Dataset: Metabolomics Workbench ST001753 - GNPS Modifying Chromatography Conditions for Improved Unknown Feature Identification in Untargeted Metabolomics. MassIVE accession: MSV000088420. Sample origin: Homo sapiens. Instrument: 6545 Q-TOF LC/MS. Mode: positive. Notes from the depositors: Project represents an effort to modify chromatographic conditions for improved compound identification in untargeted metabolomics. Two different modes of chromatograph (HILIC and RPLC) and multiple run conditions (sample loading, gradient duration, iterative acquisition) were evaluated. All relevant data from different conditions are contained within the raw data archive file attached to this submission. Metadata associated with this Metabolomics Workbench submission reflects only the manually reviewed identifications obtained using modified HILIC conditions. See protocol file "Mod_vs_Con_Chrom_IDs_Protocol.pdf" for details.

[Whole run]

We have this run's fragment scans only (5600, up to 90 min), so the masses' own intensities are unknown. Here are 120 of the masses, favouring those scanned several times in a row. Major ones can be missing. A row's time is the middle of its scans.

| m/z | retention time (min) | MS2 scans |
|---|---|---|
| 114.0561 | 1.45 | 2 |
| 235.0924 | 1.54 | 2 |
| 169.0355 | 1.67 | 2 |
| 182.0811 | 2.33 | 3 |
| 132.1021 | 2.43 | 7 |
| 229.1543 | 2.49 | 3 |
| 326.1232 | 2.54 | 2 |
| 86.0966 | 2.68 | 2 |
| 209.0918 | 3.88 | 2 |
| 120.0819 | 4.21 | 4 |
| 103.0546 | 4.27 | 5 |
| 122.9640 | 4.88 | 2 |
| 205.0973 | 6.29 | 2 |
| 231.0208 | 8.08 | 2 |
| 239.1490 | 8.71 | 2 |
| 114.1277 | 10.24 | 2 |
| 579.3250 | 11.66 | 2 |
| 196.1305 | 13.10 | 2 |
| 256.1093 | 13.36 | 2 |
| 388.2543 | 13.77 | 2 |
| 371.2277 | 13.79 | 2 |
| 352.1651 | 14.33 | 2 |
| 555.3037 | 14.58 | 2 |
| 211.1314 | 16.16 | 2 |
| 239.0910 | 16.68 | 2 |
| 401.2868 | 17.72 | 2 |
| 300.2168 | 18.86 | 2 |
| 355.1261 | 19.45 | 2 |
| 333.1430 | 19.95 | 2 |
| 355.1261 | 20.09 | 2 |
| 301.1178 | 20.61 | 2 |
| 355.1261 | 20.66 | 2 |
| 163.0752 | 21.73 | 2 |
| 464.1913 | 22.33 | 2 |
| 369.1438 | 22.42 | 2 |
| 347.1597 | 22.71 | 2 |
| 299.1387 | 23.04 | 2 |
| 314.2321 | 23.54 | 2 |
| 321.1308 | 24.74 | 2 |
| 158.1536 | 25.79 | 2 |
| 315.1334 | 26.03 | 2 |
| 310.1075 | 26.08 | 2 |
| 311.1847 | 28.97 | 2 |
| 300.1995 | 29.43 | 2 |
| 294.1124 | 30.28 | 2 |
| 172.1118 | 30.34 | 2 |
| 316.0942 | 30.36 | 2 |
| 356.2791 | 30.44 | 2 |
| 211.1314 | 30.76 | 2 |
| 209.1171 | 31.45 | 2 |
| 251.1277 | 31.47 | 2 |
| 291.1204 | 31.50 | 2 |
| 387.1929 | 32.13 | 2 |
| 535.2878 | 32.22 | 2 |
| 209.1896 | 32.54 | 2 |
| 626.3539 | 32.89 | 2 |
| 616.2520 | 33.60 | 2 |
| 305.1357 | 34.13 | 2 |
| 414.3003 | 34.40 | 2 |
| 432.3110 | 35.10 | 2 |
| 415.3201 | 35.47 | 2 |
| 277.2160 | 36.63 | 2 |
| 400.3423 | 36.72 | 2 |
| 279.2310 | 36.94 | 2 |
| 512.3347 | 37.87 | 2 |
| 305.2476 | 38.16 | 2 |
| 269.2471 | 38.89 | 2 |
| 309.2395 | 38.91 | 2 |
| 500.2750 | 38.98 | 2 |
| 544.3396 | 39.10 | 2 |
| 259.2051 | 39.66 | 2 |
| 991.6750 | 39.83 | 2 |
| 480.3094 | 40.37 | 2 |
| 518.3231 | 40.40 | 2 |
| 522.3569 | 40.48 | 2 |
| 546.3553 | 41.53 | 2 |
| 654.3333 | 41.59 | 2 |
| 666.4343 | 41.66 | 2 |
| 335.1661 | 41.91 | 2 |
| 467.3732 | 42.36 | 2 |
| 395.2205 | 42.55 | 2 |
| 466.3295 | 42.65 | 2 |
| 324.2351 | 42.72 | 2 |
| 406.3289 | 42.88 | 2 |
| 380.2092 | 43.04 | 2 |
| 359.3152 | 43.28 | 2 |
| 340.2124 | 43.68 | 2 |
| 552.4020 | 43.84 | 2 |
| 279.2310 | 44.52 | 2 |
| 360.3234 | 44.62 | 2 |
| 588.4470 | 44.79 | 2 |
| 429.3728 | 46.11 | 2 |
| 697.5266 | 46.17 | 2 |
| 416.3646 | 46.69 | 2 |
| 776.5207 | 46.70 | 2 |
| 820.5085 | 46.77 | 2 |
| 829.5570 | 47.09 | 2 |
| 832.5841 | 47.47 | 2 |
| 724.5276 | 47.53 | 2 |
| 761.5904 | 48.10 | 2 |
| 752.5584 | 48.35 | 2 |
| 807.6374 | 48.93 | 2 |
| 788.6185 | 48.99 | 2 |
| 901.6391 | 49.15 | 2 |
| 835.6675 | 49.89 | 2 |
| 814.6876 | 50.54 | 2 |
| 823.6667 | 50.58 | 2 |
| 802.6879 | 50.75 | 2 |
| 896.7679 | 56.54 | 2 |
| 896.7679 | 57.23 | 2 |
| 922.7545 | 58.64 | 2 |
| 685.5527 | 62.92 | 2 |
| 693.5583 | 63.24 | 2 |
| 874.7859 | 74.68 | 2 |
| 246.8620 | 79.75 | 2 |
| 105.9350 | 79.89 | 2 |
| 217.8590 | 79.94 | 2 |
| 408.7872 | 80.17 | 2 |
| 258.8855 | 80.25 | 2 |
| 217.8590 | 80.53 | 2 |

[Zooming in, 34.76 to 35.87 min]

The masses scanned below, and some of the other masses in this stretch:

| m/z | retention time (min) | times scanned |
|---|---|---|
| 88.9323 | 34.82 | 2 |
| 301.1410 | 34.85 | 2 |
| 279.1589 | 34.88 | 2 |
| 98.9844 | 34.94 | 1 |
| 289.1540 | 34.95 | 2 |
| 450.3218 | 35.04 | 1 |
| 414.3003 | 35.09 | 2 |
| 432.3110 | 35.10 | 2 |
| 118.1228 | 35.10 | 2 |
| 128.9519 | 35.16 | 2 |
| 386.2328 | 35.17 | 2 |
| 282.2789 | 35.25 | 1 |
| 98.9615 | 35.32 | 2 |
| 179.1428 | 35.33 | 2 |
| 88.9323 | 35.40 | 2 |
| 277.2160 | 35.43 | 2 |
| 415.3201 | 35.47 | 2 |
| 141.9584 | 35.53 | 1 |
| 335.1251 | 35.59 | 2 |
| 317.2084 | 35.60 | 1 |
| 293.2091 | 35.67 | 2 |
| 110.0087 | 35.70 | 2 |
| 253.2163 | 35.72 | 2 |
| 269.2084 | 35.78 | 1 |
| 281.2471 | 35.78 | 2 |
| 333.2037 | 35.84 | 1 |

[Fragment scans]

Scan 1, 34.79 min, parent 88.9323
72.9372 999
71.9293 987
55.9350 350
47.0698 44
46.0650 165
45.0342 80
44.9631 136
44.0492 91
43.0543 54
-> Likely inorganic or metal-containing ion. Confidence 0.80.

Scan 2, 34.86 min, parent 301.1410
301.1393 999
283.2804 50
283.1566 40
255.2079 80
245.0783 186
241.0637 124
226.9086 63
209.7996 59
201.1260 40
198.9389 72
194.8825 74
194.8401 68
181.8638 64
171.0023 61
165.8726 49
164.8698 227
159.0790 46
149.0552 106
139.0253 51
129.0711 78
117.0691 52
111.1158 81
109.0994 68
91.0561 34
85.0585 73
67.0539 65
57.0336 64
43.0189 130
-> Best ion formula, uncertain: C16H22NaO4+.

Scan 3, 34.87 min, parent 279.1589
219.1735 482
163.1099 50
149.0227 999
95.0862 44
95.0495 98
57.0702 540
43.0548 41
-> Ion C16H23O4+, likely [M+H]+ of C16H22O4; structure open. Confidence 0.90. Likely class: Benzene and substituted derivatives.
Peak assignments: 43.0548 C3H7+; 57.0702 C4H9+; 95.0495 C6H7O+ (C10H16O3 lost); 95.0862 C7H11+ (C9H12O4 lost); 149.0227 C8H5O3+ (C8H18O lost)
Ranked candidates for C16H22O4 [M+H]+: Diisobutyl phthalate, CC(C)COC(=O)c1ccccc1C(=O)OCC(C)C 11%; Isooctyl hydrogen phthalate, CC(C)CCCCCOC(=O)c1ccccc1C(=O)O 5%; Dibutyl phthalate, CCCCOC(=O)c1ccccc1C(=O)OCCCC 4%; none of these 80%

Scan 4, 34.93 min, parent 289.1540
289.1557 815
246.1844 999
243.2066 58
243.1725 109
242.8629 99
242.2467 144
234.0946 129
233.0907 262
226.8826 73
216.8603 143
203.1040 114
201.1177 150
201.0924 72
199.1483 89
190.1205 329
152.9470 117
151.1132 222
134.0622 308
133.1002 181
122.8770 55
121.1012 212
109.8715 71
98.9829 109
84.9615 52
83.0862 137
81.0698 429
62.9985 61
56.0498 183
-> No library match. Formula: undetermined. Losses from the precursor: C4H8 to 233.0907. Low-mass fragments fit 121.1012 C9H13+, 83.0862 C6H11+, 81.0698 C6H9+, 56.0498 C3H6N+.

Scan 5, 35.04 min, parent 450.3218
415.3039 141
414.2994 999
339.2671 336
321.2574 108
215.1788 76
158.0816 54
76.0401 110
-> Glycoursodeoxycholic acid, CC(CCC(=O)NCC(=O)O)C1CCC2C3C(O)CC4CC(O)CCC4(C)C3CCC12C or a close isomer (C26H43NO5, [M+H]+). Confidence 0.95. Likely class: Steroids and steroid derivatives.
Peak assignments: 76.0401 C2H6NO2+; 158.0816 C7H12NO3+; 215.1788 C16H23+; 321.2574 C24H33+; 339.2671 C24H35O+; 414.2994 C26H40NO3+ (2 H2O lost)

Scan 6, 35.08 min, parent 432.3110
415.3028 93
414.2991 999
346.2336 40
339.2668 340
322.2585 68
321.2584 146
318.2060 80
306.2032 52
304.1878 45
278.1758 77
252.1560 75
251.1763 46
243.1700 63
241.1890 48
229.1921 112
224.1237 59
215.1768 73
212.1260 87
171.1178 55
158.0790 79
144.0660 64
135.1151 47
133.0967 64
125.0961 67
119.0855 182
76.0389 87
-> Composition C26H42NO4+; not identified further. Confidence 1.00.
Peak assignments: 76.0389 C2H6NO2+; 119.0855 C9H11+; 125.0961 C8H13O+; 144.0660 C6H10NO3+; 171.1178 C13H15+; 278.1758 C16H24NO3+ (C10H18O lost); 318.2060 C19H28NO3+ (C7H14O lost); 321.2584 C24H33+; 339.2668 C24H35O+ (C2H7NO3 lost); 414.2991 C26H40NO3+ (H2O lost)

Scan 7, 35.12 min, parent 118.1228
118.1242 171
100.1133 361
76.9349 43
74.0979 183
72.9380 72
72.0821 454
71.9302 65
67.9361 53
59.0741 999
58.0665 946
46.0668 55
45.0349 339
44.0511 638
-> Best ion formula, uncertain: C6H16NO+. The call may need more than this one scan.

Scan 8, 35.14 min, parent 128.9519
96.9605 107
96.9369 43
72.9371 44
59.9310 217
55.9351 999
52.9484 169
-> Likely inorganic or metal-containing ion. Confidence 0.80.

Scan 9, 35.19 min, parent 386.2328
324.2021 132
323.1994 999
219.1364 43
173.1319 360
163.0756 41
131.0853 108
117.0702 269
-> Tentatively CC(C(=O)O)c1ccc(CCCCCc2ccc(C(C)C(=O)O)cc2)cc1 (C23H28O4, [M+NH4]+). Confidence 0.54. Likely class: Prenol lipids.
Peak assignments: 117.0702 C9H9+; 131.0853 C10H11+; 163.0756 C10H11O2+; 173.1319 C13H17+; 219.1364 C14H19O2+ (C9H13NO2 lost); 323.1994 C22H27O2+ (CH5NO2 lost)
Ranked candidates for C23H28O4 [M+NH4]+: CC(C(=O)O)c1ccc(CCCCCc2ccc(C(C)C(=O)O)cc2)cc1 54%; 2-[4-[7-[4-(carboxymethyl)phenyl]heptyl]phenyl]acetic acid, O=C(O)Cc1ccc(CCCCCCCc2ccc(CC(=O)O)cc2)cc1 9%; CC(C(=O)O)c1ccc(CC(C)(C)Cc2ccc(C(C)C(=O)O)cc2)cc1 5%; none of these 32%

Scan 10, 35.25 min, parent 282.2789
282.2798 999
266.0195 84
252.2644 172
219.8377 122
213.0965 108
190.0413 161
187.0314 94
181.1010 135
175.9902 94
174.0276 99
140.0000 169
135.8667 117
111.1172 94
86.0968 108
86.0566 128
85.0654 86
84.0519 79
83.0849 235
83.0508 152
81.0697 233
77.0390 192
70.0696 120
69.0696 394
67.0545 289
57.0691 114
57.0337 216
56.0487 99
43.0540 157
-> Composition C18H36NO+; not identified further. Confidence 0.97.
Peak assignments: 43.0540 C3H7+; 56.0487 C3H6N+; 57.0337 C3H5O+; 57.0691 C4H9+; 67.0545 C5H7+; 69.0696 C5H9+; 77.0390 C6H5+; 81.0697 C6H9+; 83.0849 C6H11+ (C12H25NO lost); 85.0654 C5H9O+ (C13H27N lost); 86.0968 C5H12N+ (C13H24O lost); 111.1172 C8H15+ (C10H21NO lost); 282.2798 C18H36NO+ precursor

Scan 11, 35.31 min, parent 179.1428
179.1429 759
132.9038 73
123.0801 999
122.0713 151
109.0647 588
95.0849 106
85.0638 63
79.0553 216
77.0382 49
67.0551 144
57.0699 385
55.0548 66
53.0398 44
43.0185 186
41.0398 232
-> Ion C12H19O+, likely [M+H]+ of C12H18O; structure open. Confidence 0.82.
Peak assignments: 41.0398 C3H5+ (C9H14O lost); 43.0185 C2H3O+ (C10H16 lost); 53.0398 C4H5+ (C8H14O lost); 55.0548 C4H7+ (C8H12O lost); 57.0699 C4H9+ (C8H10O lost); 67.0551 C5H7+ (C7H12O lost); 77.0382 C6H5+ (C6H14O lost); 79.0553 C6H7+ (C6H12O lost); 85.0638 C5H9O+ (C7H10 lost); 95.0849 C7H11+ (C5H8O lost); 109.0647 C7H9O+ (C5H10 lost); 123.0801 C8H11O+ (C4H8 lost); 179.1429 C12H19O+ precursor

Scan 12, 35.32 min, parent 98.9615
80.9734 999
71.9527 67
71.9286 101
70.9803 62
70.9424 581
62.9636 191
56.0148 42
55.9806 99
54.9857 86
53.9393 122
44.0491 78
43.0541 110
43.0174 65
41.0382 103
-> Likely inorganic or metal-containing ion. Confidence 0.80.

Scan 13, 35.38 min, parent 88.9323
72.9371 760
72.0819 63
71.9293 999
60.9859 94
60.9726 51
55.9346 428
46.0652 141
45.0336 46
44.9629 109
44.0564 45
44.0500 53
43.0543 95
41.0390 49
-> Likely inorganic or metal-containing ion. Confidence 0.80.

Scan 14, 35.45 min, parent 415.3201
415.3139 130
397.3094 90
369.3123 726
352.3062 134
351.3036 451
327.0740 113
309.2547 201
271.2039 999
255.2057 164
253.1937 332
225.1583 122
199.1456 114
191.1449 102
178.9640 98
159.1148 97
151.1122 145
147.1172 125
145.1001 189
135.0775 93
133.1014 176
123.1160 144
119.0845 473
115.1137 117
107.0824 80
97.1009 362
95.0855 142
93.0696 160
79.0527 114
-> Ion C27H43O3+, likely [M+H]+ of C27H42O3; structure open. Confidence 0.82.
Peak assignments: 93.0696 C7H9+; 95.0855 C7H11+; 97.1009 C7H13+; 119.0845 C9H11+; 123.1160 C9H15+; 133.1014 C10H13+; 145.1001 C11H13+; 147.1172 C11H15+; 151.1122 C10H15O+; 253.1937 C19H25+ (C8H18O3 lost); 271.2039 C19H27O+ (C8H16O2 lost); 351.3036 C26H39+ (CH2O2 + H2O lost); 369.3123 C26H41O+ (CH2O2 lost); 397.3094 C27H41O2+ (H2O lost)
Ranked candidates for C27H42O3 [M+H]+: CC1CCC(C(C)C2CCC3C4CC=C5CC(O)CCC5(C)C4CCC23C)OC1=O 7%; CC(C)CC=CC(C(=O)O)C1CCC2C3CC=C4CC(O)CCC4(C)C3CCC12C (in silico) 4%; none of these 89%

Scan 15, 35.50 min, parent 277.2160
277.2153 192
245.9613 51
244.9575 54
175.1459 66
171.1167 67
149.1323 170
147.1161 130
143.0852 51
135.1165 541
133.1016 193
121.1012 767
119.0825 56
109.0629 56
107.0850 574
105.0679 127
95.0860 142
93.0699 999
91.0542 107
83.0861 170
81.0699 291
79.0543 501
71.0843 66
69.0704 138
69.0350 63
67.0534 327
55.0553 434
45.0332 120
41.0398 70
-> [M+H-H2O]+ of FA 18:3;O, C18H30O3; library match, given at the level the spectrum supports.
Peak assignments: 55.0553 C4H7+; 67.0534 C5H7+; 69.0704 C5H9+; 79.0543 C6H7+ (C12H22O2 lost); 81.0699 C6H9+ (C12H20O2 lost); 83.0861 C6H11+ (C12H18O2 lost); 91.0542 C7H7+ (C11H22O2 lost); 93.0699 C7H9+ (C11H20O2 lost); 95.0860 C7H11+ (C11H18O2 lost); 107.0850 C8H11+ (C10H18O2 lost); 121.1012 C9H13+ (C9H16O2 lost); 133.1016 C10H13+ (C8H16O2 lost); 135.1165 C10H15+ (C8H14O2 lost); 143.0852 C11H11+; 147.1161 C11H15+ (C7H14O2 lost); 149.1323 C11H17+ (C7H12O2 lost); 277.2153 C18H29O2+ precursor

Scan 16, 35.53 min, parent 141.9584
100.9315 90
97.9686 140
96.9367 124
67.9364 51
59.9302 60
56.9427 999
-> Likely inorganic or metal-containing ion. Confidence 0.80.

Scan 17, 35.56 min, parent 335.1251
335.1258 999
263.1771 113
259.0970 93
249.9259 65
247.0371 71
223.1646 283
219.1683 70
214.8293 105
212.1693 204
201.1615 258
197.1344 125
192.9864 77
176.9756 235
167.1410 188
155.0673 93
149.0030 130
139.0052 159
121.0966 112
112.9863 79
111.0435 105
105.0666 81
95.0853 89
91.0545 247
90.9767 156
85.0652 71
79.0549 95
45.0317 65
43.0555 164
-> Best ion formula, uncertain: C19H20NaO4+.

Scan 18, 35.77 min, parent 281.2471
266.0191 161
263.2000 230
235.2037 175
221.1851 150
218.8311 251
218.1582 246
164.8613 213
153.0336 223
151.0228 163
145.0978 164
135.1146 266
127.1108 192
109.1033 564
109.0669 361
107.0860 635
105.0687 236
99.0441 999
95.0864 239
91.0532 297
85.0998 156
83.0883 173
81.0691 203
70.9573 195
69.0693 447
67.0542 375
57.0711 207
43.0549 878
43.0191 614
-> Composition C18H33O2+; not identified further. Confidence 0.96.
Peak assignments: 43.0191 C2H3O+; 43.0549 C3H7+; 57.0711 C4H9+; 67.0542 C5H7+; 69.0693 C5H9+; 81.0691 C6H9+; 85.0998 C6H13+ (C12H20O2 lost); 91.0532 C7H7+; 95.0864 C7H11+ (C11H22O2 lost); 99.0441 C5H7O2+ (C13H26 lost); 105.0687 C8H9+; 107.0860 C8H11+ (C10H22O2 lost); 127.1108 C8H15O+ (C10H18O lost); 235.2037 C16H27O+ (C2H6O lost)

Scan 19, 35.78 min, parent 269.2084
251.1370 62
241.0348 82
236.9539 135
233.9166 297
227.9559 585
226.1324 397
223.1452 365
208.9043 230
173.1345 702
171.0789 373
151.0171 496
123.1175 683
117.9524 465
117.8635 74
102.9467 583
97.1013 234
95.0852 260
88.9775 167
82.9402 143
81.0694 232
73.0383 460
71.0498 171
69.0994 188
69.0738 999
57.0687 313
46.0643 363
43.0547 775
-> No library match. Formula: undetermined. Low-mass fragments fit 81.0694 C6H9+, 57.0687 C4H9+, 46.0643 C2H8N+, 43.0547 C3H7+.

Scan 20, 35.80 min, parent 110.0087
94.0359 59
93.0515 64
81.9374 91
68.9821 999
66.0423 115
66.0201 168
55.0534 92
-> Likely inorganic or metal-containing ion. Confidence 0.80.

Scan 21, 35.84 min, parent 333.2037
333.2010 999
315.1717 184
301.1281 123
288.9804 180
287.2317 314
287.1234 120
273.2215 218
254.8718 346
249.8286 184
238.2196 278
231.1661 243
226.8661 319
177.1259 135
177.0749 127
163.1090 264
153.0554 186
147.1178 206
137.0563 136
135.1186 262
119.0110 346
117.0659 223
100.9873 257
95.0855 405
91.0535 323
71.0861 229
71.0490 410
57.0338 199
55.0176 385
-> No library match. Formula candidates: C18H30NaO4+ 0.11. Low-mass fragments fit 147.1178 C11H15+, 95.0855 C7H11+, 71.0861 C5H11+, 57.0338 C3H5O+, 55.0176 C3H3O+.

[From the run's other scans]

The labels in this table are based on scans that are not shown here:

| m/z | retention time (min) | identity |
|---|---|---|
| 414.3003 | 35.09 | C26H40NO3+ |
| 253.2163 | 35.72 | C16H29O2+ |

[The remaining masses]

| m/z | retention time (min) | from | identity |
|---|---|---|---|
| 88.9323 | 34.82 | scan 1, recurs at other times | probably an inorganic or metal-containing ion (perhaps background, or a peak's tail) |
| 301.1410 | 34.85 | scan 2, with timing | probably [M+Na]+ of the molecule that gives 279.1589 (C16H22O4) |
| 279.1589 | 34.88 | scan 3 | probably C16H22O4 [M+H]+ |
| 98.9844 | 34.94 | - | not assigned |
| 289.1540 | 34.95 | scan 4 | not assigned |
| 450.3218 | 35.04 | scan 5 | Glycoursodeoxycholic acid or an isomer, C26H43NO5 [M+H]+ |
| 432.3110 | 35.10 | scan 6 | C26H42NO4+ |
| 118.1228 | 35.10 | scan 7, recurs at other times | tentatively C6H16NO+ (perhaps background, or a peak's tail) |
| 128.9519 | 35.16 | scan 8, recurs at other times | probably an inorganic or metal-containing ion (perhaps background, or a peak's tail) |
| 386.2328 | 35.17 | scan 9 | tentatively CC(C(=O)O)c1ccc(CCCCCc2ccc(C(C)C(=O)O)cc2)cc1, C23H28O4 [M+NH4]+ |
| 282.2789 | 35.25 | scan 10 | C18H36NO+ |
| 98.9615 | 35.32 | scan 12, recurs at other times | probably an inorganic or metal-containing ion (perhaps background, or a peak's tail) |
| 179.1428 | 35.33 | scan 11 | probably C12H18O [M+H]+ |
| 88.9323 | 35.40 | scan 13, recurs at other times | probably an inorganic or metal-containing ion (perhaps background, or a peak's tail) |
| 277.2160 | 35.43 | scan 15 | putatively FA 18:3;O, C18H30O3 [M+H-H2O]+ |
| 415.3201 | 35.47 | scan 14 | probably C27H42O3 [M+H]+ |
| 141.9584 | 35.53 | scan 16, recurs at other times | probably an inorganic or metal-containing ion (perhaps background, or a peak's tail) |
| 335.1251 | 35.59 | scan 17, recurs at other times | tentatively C19H20NaO4+ (perhaps background, or a peak's tail) |
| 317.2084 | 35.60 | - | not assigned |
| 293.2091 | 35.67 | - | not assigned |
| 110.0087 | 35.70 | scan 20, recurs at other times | probably an inorganic or metal-containing ion (perhaps background, or a peak's tail) |
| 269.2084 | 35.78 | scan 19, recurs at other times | not assigned (perhaps background, or a peak's tail) |
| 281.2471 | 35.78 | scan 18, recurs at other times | C18H33O2+ (perhaps background, or a peak's tail) |
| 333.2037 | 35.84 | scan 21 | not assigned |

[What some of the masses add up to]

- At 34.88 min, 2 masses probably come from one molecule, C16H22O4: 279.1589 [M+H]+ and 301.1410 [M+Na]+.